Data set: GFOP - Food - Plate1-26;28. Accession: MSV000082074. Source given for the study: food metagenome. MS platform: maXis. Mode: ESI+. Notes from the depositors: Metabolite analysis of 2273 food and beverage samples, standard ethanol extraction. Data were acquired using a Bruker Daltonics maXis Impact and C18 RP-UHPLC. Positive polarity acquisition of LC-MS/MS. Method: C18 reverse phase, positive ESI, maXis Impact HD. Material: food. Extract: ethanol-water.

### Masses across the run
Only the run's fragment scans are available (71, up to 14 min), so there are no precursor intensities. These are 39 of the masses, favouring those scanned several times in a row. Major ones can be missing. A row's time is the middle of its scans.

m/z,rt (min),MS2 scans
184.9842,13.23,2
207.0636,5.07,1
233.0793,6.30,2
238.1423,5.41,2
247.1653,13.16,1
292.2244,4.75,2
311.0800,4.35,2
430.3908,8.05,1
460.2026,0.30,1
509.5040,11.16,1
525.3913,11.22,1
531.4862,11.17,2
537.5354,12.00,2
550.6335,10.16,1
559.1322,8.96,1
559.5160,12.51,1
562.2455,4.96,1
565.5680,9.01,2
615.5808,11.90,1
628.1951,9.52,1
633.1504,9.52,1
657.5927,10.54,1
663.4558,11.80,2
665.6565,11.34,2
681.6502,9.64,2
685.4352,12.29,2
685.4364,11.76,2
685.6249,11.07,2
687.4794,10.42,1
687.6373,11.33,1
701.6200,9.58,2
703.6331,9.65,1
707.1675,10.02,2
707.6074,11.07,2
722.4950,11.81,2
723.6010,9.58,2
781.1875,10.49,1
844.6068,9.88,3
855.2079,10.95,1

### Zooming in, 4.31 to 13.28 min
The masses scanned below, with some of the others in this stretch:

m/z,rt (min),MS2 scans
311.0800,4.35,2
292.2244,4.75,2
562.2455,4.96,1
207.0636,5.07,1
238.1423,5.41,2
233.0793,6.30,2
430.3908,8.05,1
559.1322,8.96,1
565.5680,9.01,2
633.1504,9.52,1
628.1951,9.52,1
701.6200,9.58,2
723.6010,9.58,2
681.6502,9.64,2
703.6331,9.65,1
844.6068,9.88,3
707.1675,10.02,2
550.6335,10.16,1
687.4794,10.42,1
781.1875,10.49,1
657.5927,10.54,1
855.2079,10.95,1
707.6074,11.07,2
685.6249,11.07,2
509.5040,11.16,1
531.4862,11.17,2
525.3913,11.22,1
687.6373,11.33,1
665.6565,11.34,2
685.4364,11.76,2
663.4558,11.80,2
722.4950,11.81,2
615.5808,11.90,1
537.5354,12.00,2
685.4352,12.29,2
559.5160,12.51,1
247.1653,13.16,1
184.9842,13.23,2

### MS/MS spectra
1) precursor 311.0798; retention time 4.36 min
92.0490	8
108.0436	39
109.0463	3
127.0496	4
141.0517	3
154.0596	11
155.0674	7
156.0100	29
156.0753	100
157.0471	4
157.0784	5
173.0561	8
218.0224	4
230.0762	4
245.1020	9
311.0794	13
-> [M+H]+ of C12H14N4O4S, probably Sulfadimethoxine, COc1cc(NS(=O)(=O)c2ccc(N)cc2)nc(OC)n1.

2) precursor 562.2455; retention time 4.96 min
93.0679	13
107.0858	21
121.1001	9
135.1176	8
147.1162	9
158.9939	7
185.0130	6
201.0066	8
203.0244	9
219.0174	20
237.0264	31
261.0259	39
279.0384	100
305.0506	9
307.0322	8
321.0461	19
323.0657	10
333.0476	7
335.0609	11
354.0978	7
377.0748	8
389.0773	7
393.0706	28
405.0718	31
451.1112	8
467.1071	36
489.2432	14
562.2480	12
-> Low-mass fragments fit 147.1162 C11H15+, 135.1176 C10H15+, 107.0858 C8H11+. No confident formula. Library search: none.

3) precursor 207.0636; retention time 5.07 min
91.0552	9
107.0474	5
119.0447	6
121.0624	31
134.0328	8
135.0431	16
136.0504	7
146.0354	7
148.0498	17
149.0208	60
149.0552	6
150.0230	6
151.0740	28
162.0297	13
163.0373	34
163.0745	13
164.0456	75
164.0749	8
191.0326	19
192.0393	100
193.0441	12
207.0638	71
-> Losses from the precursor: CO2 to 163.0745, C3H2O3 to 121.0624. Low-mass fragments fit 91.0552 C7H7+. No confident formula. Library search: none.

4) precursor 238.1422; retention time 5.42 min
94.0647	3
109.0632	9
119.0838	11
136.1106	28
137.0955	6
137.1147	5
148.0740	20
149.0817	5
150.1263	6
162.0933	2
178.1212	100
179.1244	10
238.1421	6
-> Tentative composition C13H20NO3+. This scan alone may not settle the call.

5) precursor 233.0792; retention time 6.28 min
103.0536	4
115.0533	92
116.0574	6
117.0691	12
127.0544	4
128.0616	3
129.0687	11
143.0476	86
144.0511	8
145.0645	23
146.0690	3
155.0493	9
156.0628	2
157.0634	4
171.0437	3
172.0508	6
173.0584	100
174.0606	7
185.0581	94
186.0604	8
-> Composition C13H13O4+; not identified further. This scan alone may not settle the call.

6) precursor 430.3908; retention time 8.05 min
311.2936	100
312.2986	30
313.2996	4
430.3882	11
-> [M]+ of C25H52NO4; a weak lead is bis(2-hydroxyethyl)-methyl-(2-octadecanoyloxyethyl)azanium, CCCCCCCCCCCCCCCCCC(=O)OCC[N+](C)(CCO)CCO or something close to it. (p = 0.62).
Peak assignments:
m/z 311.2936 C20H39O2+
m/z 430.3882 C25H52NO4+ precursor

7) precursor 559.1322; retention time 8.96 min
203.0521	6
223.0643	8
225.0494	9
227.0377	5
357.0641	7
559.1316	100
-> Reads as siloxane background ion. This scan alone may not settle the call. (p = 0.93)

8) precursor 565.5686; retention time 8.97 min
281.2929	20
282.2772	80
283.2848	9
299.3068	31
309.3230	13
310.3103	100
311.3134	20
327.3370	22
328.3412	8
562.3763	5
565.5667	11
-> [M+H]+ of C36H72N2O2; a weak lead is N-[2-(hexadecanoylamino)ethyl]octadecanamide, CCCCCCCCCCCCCCCCCC(=O)NCCNC(=O)CCCCCCCCCCCCCCC or something close to it. (p = 0.52). Likely class: Fatty Acyls.
Ranked candidates for C36H72N2O2 [M+H]+:
N-[2-(hexadecanoylamino)ethyl]octadecanamide, CCCCCCCCCCCCCCCCCC(=O)NCCNC(=O)CCCCCCCCCCCCCCC 43%
not listed 57%
Peak assignments:
m/z 282.2772 C18H36NO+
m/z 299.3068 C18H39N2O+
m/z 310.3103 C20H40NO+
m/z 327.3370 C20H43N2O+
m/z 565.5667 C36H73N2O2+ precursor

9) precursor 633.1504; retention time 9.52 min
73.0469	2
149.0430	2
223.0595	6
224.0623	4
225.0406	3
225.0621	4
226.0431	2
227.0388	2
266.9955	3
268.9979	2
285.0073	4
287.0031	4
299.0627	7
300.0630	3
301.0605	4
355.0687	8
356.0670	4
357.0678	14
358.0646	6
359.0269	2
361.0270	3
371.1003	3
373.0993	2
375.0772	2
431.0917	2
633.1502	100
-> Reads as siloxane background ion. (p = 0.95)

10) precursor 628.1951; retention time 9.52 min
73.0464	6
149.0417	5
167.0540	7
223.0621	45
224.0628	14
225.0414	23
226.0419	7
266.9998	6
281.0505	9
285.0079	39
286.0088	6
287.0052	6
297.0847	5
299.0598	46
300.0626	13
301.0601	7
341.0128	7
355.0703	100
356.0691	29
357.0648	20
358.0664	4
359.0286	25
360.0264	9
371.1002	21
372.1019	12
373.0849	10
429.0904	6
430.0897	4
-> Reads as siloxane background ion. (p = 0.95)

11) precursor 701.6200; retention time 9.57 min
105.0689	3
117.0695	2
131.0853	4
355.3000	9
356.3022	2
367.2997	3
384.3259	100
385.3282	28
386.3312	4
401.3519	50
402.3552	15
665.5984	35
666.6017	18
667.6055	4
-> Tentative composition C44H81N2O4+. (p = 0.67). Likely class: Fatty Acyls.
Ranked candidates for C44H80N2O4 [M+H]+:
CCCCCCC(O)CCCCCCCCCCC(=O)NCc1cccc(CNC(=O)CCCCCCCCCCC(O)CCCCCC)c1 28%
CCCCCCC(O)CCCCCCCCCCC(=O)NCc1ccc(CNC(=O)CCCCCCCCCCC(O)CCCCCC)cc1 17%
CCCCCCCC(O)CCCCCCCCCC(=O)NCc1cccc(CNC(=O)CCCCCCCCCC(O)CCCCCCC)c1 3%
not listed 52%
Peak assignments:
m/z 131.0853 C10H11+
m/z 355.3000 C25H39O+
m/z 384.3259 C26H42NO+
m/z 401.3519 C26H45N2O+
m/z 665.5984 C44H77N2O2+ (loss of 2 H2O)
m/z 666.6017 C44H78N2O2+•

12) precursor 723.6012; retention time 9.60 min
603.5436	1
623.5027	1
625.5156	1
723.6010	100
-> C44H80N2NaO4+; most likely C44H80N2O4 as [M+Na]+. No structure assigned. This ion alone may not settle the call. (p = 0.72).
Peak assignments:
m/z 623.5027 C39H68NaO4+
m/z 723.6010 C44H80N2NaO4+ precursor

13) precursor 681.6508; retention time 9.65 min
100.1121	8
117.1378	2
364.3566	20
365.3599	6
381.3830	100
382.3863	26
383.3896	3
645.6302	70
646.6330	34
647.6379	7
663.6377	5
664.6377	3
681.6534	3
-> [M+H]+ of C42H84N2O4; a weak lead is CCCCCCC(O)CCCCCCCCCCC(=O)NCCCCCCNC(=O)CCCCCCCCCCC(O)CCCCCC or something close to it. (p = 0.51).
Peak assignments:
m/z 100.1121 C6H14N+
m/z 364.3566 C24H46NO+
m/z 381.3830 C24H49N2O+
m/z 645.6302 C42H81N2O2+ (loss of 2 H2O)
m/z 663.6377 C42H83N2O3+ (loss of H2O)
m/z 681.6534 C42H85N2O4+ precursor

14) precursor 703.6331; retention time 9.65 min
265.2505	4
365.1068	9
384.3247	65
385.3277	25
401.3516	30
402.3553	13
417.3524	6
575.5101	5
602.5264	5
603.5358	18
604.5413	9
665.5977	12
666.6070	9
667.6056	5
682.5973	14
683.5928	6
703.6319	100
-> Appears at about the same time as scan 13, and together they fit one molecule, C42H84N2O4, as [M+H]+ there and [M+Na]+ here. Going by this scan only: [M+H]+ of C44H82N2O4; a weak lead is CCCCCCCCC=CCCCCCCCC(=O)OCC(CN1CCN(C)CC1)OC(=O)CCCCCCCC=CCCCCCCCC or something close to it. This scan alone may not settle the call. (p = 0.64).
Peak assignments:
m/z 384.3247 C26H42NO+
m/z 401.3516 C26H45N2O+
m/z 603.5358 C39H71O4+
m/z 666.6070 C44H78N2O2+•
m/z 703.6319 C44H83N2O4+ precursor

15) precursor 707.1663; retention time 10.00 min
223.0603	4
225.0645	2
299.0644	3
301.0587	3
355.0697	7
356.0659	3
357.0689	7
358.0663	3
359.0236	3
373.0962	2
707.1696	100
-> Reads as siloxane background ion. This scan alone may not settle the call. (p = 0.93)

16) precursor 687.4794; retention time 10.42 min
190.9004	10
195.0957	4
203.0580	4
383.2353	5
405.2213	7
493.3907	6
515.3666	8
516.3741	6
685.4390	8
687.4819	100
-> Tentative composition C39H68NaO8+. This scan alone may not settle the call.

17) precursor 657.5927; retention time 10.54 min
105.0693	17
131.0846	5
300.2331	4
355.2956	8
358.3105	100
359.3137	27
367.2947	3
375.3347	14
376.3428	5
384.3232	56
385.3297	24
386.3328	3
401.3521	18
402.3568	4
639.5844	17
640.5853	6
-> Tentative composition C42H77N2O3+. (p = 0.61).
Peak assignments:
m/z 105.0693 C8H9+
m/z 131.0846 C10H11+
m/z 355.2956 C20H39N2O3+
m/z 358.3105 C24H40NO+
m/z 375.3347 C24H43N2O+
m/z 401.3521 C26H45N2O+
m/z 639.5844 C42H75N2O2+ (loss of H2O)

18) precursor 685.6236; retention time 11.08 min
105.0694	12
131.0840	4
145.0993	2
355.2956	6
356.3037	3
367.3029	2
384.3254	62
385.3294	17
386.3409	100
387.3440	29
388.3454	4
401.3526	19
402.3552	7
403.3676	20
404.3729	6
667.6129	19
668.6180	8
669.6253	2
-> Tentative composition C44H81N2O3+. (p = 0.59).
Ranked candidates for C44H80N2O3 [M+H]+:
CCCCCCCCCCCCCCCCCC(=O)NCc1cccc(CNC(=O)CCCCCCCCCCC(O)CCCCCC)c1 26%
not listed 74%
Peak assignments:
m/z 105.0694 C8H9+
m/z 355.2956 C20H39N2O3+
m/z 384.3254 C26H42NO+
m/z 386.3409 C26H44NO+
m/z 401.3526 C26H45N2O+
m/z 403.3676 C26H47N2O+
m/z 667.6129 C44H79N2O2+ (loss of H2O)

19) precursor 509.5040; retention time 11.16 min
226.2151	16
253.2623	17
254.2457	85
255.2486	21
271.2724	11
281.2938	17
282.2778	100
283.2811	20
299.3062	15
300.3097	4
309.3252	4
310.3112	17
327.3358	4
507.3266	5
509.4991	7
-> [M+H]+ of C32H64N2O2; a weak lead is N-[2-(tetradecanoylamino)ethyl]hexadecanamide, CCCCCCCCCCCCCCCC(=O)NCCNC(=O)CCCCCCCCCCCCC or something close to it. (p = 0.50). Likely class: Fatty Acyls.
Peak assignments:
m/z 226.2151 C14H28NO+
m/z 253.2623 C16H33N2+
m/z 271.2724 C16H35N2O+
m/z 281.2938 C18H37N2+
m/z 282.2778 C18H36NO+
m/z 299.3062 C18H39N2O+
m/z 309.3252 C20H41N2+
m/z 310.3112 C20H40NO+
m/z 509.4991 C32H65N2O2+ precursor

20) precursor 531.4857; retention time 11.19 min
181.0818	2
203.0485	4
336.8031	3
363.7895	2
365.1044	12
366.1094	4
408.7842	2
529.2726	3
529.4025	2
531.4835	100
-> Appears at about the same time as scan 19, and the two masses fit one molecule, C32H64N2O2, as [M+H]+ there and [M+Na]+ here. That would make the ion C32H64N2NaO2+.

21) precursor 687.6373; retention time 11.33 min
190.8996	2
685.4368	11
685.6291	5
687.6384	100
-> Composition C42H84N2NaO3+; not identified further. This ion alone may not settle the call.

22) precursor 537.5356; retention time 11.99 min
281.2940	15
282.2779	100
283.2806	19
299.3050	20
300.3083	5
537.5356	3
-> [M+H]+ of C34H68N2O2; a weak lead is N-[2-(hexadecanoylamino)ethyl]hexadecanamide, CCCCCCCCCCCCCCCC(=O)NCCNC(=O)CCCCCCCCCCCCCCC or something close to it. (p = 0.68). Likely class: Fatty Acyls.
Peak assignments:
m/z 281.2940 C18H37N2+
m/z 282.2779 C18H36NO+
m/z 299.3050 C18H39N2O+
m/z 537.5356 C34H69N2O2+ precursor

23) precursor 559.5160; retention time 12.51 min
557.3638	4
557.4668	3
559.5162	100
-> Reads as inorganic or metal-containing ion. This scan alone may not settle the call. (p = 0.72)

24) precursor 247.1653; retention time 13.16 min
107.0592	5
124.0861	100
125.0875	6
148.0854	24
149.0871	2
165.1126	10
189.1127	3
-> Tentative composition C12H19N6+. (p = 0.74).
Peak assignments:
m/z 124.0861 C6H10N3+
m/z 165.1126 C8H13N4+ (loss of C4H6N2)

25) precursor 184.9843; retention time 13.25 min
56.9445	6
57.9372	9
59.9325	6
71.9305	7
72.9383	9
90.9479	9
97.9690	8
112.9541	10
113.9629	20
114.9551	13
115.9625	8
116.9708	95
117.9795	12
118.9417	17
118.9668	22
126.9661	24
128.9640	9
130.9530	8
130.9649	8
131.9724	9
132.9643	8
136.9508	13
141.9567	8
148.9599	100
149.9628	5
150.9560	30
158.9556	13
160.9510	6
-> Reads as inorganic or metal-containing ion. (p = 0.80)

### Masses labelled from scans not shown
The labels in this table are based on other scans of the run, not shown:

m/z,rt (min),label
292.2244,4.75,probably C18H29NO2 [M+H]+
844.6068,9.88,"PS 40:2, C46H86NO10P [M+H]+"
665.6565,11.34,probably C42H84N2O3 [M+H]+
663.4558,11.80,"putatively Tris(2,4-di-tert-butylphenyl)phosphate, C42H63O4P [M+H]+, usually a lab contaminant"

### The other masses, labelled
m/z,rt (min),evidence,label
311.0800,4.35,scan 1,"likely Sulfadimethoxine, C12H14N4O4S [M+H]+, often an added standard"
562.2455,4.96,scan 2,unknown
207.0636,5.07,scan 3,unknown
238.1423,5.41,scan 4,tentatively C13H20NO3+
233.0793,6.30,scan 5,probably C13H13O4+
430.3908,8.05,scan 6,"tentatively bis(2-hydroxyethyl)-methyl-(2-octadecanoyloxyethyl)azanium or an isomer, C25H52NO4 [M]+, usually a lab contaminant"
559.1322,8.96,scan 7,probably a siloxane background ion
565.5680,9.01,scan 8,"tentatively N-[2-(hexadecanoylamino)ethyl]octadecanamide or an isomer, C36H72N2O2 [M+H]+, usually a lab contaminant"
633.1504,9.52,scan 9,probably a siloxane background ion
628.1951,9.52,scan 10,probably a siloxane background ion
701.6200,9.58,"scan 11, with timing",probably [M+H]+ of the molecule that gives 723.6010 (C44H80N2O4)
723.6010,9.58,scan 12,probably C44H80N2O4 [M+Na]+
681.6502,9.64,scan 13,"tentatively CCCCCCC(O)CCCCCCCCCCC(=O)NCCCCCCNC(=O)CCCCCCCCCCC(O)CCCCCC or an isomer, C42H84N2O4 [M+H]+, usually a lab contaminant"
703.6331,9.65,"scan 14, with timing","tentatively CCCCCCCCC=CCCCCCCCC(=O)OCC(CN1CCN(C)CC1)OC(=O)CCCCCCCC=CCCCCCCCC or an isomer, C44H82N2O4 [M+H]+, though it may just be [M+Na]+ of the molecule that gives 681.6502 (C42H84N2O4), usually a lab contaminant"
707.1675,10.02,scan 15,probably a siloxane background ion
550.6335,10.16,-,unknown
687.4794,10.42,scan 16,tentatively C39H68NaO8+
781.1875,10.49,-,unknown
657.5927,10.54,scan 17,tentatively C42H77N2O3+
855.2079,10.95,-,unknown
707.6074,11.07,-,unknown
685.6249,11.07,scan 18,tentatively C44H81N2O3+
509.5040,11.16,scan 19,"tentatively N-[2-(tetradecanoylamino)ethyl]hexadecanamide or an isomer, C32H64N2O2 [M+H]+, usually a lab contaminant"
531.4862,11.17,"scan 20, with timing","probably [M+Na]+ of the molecule that gives 509.5040 (C32H64N2O2), usually a lab contaminant"
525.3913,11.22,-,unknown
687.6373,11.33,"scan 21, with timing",probably [M+Na]+ of the molecule that gives 665.6565 (C42H84N2O3)
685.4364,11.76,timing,"probably [M+Na]+ of the molecule that gives 663.4558 (putatively Tris(2,4-di-tert-butylphenyl)phosphate), usually a lab contaminant"
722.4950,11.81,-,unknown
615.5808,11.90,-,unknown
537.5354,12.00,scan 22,"tentatively N-[2-(hexadecanoylamino)ethyl]hexadecanamide or an isomer, C34H68N2O2 [M+H]+, usually a lab contaminant"
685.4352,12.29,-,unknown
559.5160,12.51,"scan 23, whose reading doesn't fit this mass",unknown
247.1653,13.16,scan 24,tentatively C12H19N6+
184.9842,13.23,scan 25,probably an inorganic or metal-containing ion

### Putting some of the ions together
- At 9.58 min, 2 masses probably come from one molecule, C44H80N2O4: 723.6010 [M+Na]+ and 701.6200 [M+H]+.
- At 11.16 min, 2 masses probably come from one molecule, tentatively N-[2-(tetradecanoylamino)ethyl]hexadecanamide or an isomer (C32H64N2O2), usually a lab contaminant: 509.5040 [M+H]+ and 531.4862 [M+Na]+.
- At 11.34 min, 2 masses probably come from one molecule, C42H84N2O3: 665.6565 [M+H]+ and 687.6373 [M+Na]+.
- At 11.80 min, 2 masses probably come from one molecule, putatively Tris(2,4-di-tert-butylphenyl)phosphate (C42H63O4P), usually a lab contaminant: 663.4558 [M+H]+ and 685.4364 [M+Na]+.